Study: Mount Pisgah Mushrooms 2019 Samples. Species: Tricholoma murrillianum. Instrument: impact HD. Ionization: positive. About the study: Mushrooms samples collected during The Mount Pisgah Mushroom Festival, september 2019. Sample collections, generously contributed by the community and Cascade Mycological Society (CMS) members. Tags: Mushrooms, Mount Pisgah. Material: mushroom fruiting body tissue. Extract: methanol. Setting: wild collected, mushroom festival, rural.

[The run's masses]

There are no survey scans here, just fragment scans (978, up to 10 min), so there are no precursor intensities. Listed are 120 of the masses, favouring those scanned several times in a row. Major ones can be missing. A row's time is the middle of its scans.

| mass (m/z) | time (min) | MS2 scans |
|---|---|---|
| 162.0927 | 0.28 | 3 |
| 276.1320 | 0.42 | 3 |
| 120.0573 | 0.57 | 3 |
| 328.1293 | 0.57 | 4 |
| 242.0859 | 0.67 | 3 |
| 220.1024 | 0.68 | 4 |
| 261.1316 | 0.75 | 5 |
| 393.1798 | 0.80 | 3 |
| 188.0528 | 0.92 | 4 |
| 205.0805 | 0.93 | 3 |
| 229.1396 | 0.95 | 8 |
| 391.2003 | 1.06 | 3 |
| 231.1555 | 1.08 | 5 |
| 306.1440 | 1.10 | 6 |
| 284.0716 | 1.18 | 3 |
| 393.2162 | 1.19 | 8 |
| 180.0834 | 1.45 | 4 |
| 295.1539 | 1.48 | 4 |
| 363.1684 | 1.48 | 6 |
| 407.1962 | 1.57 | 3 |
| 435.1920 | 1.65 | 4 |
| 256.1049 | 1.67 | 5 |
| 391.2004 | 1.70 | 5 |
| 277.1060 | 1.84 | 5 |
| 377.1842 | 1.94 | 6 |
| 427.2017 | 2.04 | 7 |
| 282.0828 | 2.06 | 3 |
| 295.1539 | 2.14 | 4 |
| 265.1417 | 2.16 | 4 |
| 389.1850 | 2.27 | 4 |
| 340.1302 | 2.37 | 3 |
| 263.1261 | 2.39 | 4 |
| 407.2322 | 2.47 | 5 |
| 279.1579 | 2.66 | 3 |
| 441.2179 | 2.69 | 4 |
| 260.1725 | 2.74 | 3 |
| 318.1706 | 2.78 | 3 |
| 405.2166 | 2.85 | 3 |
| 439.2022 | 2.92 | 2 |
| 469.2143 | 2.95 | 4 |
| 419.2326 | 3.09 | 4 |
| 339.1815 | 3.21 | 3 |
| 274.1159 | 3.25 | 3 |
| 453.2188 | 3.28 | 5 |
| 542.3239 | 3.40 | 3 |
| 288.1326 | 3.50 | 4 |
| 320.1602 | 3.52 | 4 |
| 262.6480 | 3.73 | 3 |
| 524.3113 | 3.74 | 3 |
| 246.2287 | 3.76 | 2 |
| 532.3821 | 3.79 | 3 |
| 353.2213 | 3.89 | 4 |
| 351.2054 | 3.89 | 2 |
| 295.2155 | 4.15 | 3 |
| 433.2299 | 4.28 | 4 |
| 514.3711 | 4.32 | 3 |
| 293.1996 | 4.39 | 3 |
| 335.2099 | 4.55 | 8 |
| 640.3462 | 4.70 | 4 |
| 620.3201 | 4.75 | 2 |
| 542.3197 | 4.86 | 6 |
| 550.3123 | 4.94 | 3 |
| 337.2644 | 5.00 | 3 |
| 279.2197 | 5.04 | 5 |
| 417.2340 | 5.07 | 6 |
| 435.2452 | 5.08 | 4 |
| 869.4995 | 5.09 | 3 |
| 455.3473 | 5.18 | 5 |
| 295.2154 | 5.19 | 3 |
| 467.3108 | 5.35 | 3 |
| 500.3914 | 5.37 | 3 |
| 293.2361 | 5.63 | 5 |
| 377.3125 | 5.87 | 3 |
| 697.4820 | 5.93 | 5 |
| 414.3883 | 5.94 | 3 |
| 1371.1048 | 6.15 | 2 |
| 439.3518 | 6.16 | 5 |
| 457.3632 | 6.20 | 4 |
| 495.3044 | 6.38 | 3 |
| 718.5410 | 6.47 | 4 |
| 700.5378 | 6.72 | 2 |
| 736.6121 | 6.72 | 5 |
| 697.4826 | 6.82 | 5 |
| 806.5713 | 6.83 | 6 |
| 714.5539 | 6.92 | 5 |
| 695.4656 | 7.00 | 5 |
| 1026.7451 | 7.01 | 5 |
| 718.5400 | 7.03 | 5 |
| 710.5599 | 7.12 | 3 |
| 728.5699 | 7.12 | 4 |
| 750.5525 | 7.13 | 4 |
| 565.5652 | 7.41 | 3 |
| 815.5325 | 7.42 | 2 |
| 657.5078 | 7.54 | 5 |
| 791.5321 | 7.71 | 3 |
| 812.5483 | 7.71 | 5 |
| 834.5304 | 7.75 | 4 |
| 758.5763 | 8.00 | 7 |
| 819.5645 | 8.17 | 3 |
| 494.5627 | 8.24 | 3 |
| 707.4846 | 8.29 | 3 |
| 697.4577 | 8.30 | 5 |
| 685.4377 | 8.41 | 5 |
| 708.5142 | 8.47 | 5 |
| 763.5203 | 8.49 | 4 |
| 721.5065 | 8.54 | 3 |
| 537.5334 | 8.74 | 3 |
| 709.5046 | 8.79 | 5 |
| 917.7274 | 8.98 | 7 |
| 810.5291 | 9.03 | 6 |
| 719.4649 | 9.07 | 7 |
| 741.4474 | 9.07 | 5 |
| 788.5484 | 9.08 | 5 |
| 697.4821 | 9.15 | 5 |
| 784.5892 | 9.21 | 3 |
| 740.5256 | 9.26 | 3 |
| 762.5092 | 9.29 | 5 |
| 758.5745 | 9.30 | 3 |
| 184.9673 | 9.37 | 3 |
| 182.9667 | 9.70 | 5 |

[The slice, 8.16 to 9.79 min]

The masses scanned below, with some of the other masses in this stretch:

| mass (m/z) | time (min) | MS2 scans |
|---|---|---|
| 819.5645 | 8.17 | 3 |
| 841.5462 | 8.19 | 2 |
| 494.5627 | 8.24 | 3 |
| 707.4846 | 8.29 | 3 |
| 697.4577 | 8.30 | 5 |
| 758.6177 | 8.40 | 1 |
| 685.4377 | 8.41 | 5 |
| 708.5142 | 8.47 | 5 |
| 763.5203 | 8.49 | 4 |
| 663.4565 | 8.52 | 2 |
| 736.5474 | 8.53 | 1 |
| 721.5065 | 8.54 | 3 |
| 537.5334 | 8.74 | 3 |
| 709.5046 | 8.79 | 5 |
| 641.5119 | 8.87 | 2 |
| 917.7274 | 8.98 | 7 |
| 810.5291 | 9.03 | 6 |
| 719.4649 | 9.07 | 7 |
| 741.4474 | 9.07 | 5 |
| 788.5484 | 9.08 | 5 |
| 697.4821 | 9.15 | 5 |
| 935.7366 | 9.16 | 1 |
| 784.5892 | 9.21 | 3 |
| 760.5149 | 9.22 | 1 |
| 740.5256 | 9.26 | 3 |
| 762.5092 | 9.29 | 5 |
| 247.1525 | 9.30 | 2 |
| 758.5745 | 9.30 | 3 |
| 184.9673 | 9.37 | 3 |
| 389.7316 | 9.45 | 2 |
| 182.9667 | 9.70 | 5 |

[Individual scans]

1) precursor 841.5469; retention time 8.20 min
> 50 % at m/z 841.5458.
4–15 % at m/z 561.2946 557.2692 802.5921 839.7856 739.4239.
Best ion formula, uncertain: C46H79N2NaO8P+. Another ion of the same compound would help confirm this.

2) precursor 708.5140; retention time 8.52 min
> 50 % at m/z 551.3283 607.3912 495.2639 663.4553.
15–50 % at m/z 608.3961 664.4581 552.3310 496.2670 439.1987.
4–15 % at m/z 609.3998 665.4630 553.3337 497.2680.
Formula candidates: C44H71NO4P+, score 0.09. Neutral losses: C2H7N to 663.4553.

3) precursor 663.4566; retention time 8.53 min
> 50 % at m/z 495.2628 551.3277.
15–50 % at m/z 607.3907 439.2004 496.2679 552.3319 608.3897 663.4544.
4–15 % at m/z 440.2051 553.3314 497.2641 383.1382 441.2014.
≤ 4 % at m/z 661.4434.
Best ion formula, uncertain: C42H64O4P+. Another ion of the same compound would help confirm this.

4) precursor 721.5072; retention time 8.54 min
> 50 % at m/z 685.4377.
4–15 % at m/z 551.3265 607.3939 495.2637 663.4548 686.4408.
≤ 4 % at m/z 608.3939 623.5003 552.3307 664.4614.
Best ion formula, uncertain: C44H70N2O4P+. Another ion of the same compound would help confirm this. Some main peaks are unassigned, so the spectrum may be mixed.

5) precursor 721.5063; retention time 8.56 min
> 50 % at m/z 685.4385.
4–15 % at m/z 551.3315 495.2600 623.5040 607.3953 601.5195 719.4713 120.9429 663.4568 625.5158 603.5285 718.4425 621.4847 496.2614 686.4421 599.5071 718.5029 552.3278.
Best ion formula, uncertain: C44H70N2O4P+. Another ion of the same compound would help confirm this. Some main peaks are unassigned, so the spectrum may be mixed.

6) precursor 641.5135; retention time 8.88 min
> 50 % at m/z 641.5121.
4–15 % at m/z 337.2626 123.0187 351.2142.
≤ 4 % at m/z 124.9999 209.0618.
Best ion formula, uncertain: C39H70NaO5+. This scan alone may not settle the call.

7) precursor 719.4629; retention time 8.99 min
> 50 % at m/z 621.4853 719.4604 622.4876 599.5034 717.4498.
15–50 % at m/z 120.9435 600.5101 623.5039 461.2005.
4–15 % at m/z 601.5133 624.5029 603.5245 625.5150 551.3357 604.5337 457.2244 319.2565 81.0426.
Likely formula C39H69O8P ([M+Na]+, ion C39H69NaO8P+). (p = 0.88) Class: Glycerophospholipids.

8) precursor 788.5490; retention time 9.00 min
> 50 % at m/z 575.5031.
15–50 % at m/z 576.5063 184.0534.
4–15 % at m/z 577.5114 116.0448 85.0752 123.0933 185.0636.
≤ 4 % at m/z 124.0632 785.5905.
Best ion formula, uncertain: C42H79NO10P+. This scan alone may not settle the call. (p = 0.62)

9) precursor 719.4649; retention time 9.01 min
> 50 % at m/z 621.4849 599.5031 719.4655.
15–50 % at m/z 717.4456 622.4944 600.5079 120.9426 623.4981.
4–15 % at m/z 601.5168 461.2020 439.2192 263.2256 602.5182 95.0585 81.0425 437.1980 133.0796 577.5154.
Best ion formula, uncertain: C39H69NaO8P+. (p = 0.51)

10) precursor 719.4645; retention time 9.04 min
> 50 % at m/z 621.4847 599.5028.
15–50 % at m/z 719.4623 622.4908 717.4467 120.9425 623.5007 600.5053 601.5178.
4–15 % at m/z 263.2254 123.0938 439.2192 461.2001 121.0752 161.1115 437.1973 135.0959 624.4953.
Best ion formula, uncertain: C39H69NaO8P+. (p = 0.51)

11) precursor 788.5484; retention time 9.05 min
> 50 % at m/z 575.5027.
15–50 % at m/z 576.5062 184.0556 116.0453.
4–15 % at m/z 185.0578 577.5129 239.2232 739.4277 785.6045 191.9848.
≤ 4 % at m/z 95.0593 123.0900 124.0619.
Best ion formula, uncertain: C42H79NO10P+. This scan alone may not settle the call. (p = 0.66)

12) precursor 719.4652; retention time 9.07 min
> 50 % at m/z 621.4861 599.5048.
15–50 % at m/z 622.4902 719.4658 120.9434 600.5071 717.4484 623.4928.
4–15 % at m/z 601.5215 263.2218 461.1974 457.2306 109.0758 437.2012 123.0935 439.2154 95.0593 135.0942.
Best ion formula, uncertain: C39H69NaO8P+. (p = 0.51)

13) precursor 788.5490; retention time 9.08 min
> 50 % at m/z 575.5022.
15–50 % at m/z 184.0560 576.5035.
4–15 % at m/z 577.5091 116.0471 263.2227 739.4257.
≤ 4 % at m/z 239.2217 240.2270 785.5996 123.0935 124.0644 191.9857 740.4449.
Best ion formula, uncertain: C42H79NO10P+. (p = 0.68) Class: Glycerophospholipids. This scan alone may not settle the call.

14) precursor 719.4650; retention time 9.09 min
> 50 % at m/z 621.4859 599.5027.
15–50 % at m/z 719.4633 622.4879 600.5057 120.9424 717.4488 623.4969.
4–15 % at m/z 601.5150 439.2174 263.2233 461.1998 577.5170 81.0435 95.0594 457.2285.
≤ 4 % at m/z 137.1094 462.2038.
A weak lead: PA 36:4, C39H69O8P, [M+Na]+. (p = 0.50)

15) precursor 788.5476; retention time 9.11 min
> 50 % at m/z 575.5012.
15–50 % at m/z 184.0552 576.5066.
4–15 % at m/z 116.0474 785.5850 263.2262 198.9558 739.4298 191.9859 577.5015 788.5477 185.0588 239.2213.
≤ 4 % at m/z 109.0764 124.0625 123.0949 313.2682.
Best ion formula, uncertain: C42H79NO10P+. (p = 0.67) Class: Glycerophospholipids. This scan alone may not settle the call.

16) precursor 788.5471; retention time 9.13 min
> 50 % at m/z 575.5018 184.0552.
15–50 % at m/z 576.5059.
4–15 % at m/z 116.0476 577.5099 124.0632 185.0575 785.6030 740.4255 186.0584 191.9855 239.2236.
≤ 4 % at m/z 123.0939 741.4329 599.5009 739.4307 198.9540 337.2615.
Best ion formula, uncertain: C42H79NO10P+. (p = 0.72) Class: Glycerophospholipids. This scan alone may not settle the call.

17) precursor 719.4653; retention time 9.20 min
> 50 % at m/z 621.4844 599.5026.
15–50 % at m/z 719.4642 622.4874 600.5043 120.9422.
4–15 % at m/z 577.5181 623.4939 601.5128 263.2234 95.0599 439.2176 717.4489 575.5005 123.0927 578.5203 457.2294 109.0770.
A weak lead: PA 36:4, C39H69O8P, [M+Na]+. (p = 0.51)

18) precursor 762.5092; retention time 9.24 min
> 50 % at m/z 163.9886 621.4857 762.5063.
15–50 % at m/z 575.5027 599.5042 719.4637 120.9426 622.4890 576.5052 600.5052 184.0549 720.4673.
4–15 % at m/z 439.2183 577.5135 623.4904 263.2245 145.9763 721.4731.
Likely the lipid PE 36:4 (C41H74NO8P, [M+Na]+). Another ion of the same compound would help confirm this. (p = 0.84)

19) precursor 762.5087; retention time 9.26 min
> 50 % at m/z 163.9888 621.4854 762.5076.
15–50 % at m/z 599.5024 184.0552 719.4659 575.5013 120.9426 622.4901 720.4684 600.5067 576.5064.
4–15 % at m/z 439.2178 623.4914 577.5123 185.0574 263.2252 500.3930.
Likely the lipid PE 36:4 (C41H74NO8P, [M+Na]+). Another ion of the same compound would help confirm this. (p = 0.85)

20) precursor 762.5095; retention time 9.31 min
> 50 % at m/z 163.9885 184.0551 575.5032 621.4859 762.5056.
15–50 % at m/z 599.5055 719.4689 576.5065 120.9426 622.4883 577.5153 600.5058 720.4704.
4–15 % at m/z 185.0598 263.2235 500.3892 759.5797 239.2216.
Ion formula C41H74NNaO8P+; adduct and structure open. (p = 0.92) Class: Glycerophospholipids. Another ion of the same compound would help confirm this.

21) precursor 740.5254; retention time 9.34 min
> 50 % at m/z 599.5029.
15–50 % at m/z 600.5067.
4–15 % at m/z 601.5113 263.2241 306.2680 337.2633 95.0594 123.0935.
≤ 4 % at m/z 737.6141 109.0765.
Appears at about the same time as scan 18, and together they fit one molecule, C41H74NO8P, as [M+Na]+ there and [M+H]+ here. Fragments are those of a phosphatidylethanolamine. Mass fits PE 36:4, C41H74NO8P, as [M+H]+.

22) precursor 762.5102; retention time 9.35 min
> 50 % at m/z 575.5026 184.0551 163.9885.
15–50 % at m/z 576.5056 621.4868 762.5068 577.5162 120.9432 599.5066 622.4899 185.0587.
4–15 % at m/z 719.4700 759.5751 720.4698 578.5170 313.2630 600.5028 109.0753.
Best ion formula, uncertain: C41H74NNaO8P+. Another ion of the same compound would help confirm this. (p = 0.52)

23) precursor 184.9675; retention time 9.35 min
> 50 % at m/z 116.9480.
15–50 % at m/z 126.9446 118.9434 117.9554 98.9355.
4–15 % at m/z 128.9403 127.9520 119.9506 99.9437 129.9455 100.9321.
Likely inorganic or metal-containing ion. (p = 0.80)

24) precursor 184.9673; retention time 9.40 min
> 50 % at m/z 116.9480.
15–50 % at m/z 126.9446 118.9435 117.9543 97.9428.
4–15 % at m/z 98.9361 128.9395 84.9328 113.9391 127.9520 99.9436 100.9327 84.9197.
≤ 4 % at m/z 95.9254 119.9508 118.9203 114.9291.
Likely inorganic or metal-containing ion. (p = 0.80)

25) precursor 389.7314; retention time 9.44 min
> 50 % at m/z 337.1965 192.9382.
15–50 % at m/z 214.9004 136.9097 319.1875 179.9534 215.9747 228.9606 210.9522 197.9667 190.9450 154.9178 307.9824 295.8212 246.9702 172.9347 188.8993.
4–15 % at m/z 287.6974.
Likely inorganic or metal-containing ion. (p = 0.80)

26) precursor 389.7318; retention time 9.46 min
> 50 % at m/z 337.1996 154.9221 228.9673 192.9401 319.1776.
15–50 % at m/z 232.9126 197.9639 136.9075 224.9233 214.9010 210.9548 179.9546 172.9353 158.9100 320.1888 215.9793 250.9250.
Likely inorganic or metal-containing ion. (p = 0.80)

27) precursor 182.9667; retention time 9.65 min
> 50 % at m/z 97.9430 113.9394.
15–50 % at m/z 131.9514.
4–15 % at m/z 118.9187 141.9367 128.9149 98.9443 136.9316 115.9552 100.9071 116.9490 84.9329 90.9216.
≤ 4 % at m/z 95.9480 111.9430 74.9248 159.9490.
Likely inorganic or metal-containing ion. (p = 0.80)

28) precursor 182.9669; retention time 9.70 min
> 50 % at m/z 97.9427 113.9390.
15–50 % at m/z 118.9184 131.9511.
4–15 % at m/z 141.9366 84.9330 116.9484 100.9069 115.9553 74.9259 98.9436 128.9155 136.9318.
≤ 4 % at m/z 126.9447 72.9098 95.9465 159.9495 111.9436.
Likely inorganic or metal-containing ion. (p = 0.80)

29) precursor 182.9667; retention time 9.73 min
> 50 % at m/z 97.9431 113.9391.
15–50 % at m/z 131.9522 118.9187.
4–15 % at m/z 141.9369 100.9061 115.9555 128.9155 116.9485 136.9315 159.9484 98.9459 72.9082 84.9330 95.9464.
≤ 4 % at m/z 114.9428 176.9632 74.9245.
Likely inorganic or metal-containing ion. (p = 0.80)

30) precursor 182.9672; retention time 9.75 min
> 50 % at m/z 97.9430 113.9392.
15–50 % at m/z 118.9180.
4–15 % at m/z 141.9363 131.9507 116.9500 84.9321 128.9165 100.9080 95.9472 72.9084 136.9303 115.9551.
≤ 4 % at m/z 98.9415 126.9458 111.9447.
Likely inorganic or metal-containing ion. (p = 0.80)

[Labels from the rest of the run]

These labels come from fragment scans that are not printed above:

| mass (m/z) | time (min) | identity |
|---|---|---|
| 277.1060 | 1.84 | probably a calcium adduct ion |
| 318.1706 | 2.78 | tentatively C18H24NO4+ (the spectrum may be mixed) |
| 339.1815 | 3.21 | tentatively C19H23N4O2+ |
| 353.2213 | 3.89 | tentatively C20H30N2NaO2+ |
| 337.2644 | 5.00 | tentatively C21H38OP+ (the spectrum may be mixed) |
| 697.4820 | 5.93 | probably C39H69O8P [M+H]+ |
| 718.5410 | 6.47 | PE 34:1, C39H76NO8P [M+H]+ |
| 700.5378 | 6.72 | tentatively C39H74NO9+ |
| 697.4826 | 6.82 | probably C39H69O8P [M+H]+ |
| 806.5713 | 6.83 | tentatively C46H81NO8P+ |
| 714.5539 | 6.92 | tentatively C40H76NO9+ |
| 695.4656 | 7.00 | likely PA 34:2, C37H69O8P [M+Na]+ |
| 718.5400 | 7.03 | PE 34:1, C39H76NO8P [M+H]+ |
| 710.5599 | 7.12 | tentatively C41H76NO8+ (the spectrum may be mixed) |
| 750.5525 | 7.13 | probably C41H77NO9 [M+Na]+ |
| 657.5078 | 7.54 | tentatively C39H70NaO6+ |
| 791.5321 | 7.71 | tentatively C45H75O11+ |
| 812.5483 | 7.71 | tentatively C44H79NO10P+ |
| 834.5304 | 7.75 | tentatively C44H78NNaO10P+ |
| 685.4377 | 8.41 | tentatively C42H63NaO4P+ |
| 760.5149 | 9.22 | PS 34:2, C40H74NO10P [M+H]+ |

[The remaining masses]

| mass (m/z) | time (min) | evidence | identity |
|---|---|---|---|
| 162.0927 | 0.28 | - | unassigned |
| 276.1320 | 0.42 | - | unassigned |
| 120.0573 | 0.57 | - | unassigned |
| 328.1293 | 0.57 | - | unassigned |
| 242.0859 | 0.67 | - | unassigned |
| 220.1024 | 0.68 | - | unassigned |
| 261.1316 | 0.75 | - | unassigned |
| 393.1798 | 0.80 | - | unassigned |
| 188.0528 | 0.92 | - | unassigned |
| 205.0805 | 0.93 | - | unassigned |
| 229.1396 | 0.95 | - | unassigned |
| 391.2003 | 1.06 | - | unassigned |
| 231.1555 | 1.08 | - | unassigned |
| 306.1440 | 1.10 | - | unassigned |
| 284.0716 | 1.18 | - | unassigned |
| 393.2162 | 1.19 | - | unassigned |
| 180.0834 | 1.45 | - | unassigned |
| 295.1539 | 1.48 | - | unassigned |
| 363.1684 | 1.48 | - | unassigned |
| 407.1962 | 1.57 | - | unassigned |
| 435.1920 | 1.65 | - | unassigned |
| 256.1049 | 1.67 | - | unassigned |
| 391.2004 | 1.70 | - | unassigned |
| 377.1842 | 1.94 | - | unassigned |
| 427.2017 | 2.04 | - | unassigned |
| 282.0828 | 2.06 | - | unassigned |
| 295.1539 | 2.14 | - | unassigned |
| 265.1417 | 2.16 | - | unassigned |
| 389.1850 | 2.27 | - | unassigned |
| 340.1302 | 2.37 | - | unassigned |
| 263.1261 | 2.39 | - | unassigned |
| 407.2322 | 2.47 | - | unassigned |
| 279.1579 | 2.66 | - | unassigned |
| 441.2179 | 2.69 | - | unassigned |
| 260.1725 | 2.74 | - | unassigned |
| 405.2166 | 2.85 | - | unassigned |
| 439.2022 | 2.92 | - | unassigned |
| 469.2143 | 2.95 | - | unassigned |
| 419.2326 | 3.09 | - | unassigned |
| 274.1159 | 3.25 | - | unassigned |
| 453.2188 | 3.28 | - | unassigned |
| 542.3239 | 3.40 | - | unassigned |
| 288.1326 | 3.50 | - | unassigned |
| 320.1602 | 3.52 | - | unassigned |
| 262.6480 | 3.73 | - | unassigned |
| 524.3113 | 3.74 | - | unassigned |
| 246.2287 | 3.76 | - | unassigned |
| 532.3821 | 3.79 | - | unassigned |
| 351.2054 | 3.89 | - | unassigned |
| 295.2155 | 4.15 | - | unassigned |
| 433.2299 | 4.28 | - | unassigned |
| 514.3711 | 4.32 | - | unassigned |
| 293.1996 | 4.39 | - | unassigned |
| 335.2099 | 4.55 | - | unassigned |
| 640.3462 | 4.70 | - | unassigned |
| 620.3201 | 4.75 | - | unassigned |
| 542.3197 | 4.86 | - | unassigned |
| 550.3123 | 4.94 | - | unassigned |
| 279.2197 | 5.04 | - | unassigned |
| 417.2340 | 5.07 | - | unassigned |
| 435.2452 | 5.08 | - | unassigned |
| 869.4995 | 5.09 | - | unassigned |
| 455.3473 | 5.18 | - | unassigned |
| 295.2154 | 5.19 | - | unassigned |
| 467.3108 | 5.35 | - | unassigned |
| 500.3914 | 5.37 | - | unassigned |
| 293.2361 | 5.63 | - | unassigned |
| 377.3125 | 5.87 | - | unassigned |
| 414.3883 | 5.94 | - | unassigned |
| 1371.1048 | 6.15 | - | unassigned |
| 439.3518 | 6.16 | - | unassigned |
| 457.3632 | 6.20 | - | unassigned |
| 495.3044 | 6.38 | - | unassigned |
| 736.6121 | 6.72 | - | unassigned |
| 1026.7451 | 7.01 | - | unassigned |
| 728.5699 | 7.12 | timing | probably [M+H]+ of the molecule that gives 750.5525 (C41H77NO9) |
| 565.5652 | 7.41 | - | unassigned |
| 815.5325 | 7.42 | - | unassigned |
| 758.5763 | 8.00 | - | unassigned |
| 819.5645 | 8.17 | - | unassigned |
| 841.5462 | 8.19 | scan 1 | tentatively C46H79N2NaO8P+ |
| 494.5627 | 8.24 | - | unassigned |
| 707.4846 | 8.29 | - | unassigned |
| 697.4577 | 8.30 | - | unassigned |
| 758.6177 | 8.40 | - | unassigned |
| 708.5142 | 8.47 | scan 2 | unassigned |
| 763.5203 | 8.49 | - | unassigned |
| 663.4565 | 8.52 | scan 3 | tentatively C42H64O4P+ |
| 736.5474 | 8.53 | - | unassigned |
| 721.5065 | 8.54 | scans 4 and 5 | tentatively C44H70N2O4P+ (the spectrum may be mixed) |
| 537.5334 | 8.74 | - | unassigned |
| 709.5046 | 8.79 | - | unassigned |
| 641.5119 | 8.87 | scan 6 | tentatively C39H70NaO5+ |
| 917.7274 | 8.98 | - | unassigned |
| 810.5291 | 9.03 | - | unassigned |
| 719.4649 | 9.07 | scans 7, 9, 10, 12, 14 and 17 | tentatively PA 36:4, C39H69O8P [M+Na]+ |
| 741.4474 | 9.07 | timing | probably [M+2Na-H]+ of the molecule that gives 719.4649 (tentatively PA 36:4) |
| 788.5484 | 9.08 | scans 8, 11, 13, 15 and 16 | tentatively C42H79NO10P+ |
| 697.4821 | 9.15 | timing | probably [M+H]+ of the molecule that gives 719.4649 (tentatively PA 36:4) |
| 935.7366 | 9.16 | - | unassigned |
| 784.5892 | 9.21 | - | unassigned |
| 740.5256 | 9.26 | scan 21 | PE 36:4, C41H74NO8P [M+H]+ |
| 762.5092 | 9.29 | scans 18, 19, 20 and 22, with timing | probably [M+Na]+ of the molecule that gives 740.5256 (PE 36:4) |
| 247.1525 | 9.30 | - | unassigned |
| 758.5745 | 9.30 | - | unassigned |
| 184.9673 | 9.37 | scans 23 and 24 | probably an inorganic or metal-containing ion |
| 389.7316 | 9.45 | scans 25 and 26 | probably an inorganic or metal-containing ion |
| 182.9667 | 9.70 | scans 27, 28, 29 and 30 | probably an inorganic or metal-containing ion |

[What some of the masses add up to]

- At 7.13 min, 2 masses probably come from one molecule, C41H77NO9: 750.5525 [M+Na]+ and 728.5699 [M+H]+.
- At 9.07 min, 3 masses probably come from one molecule, tentatively PA 36:4 (C39H69O8P): 719.4649 [M+Na]+, 697.4821 [M+H]+ and 741.4474 [M+2Na-H]+.
- At 9.26 min, 2 masses probably come from one molecule, PE 36:4 (C41H74NO8P): 740.5256 [M+H]+ and 762.5092 [M+Na]+.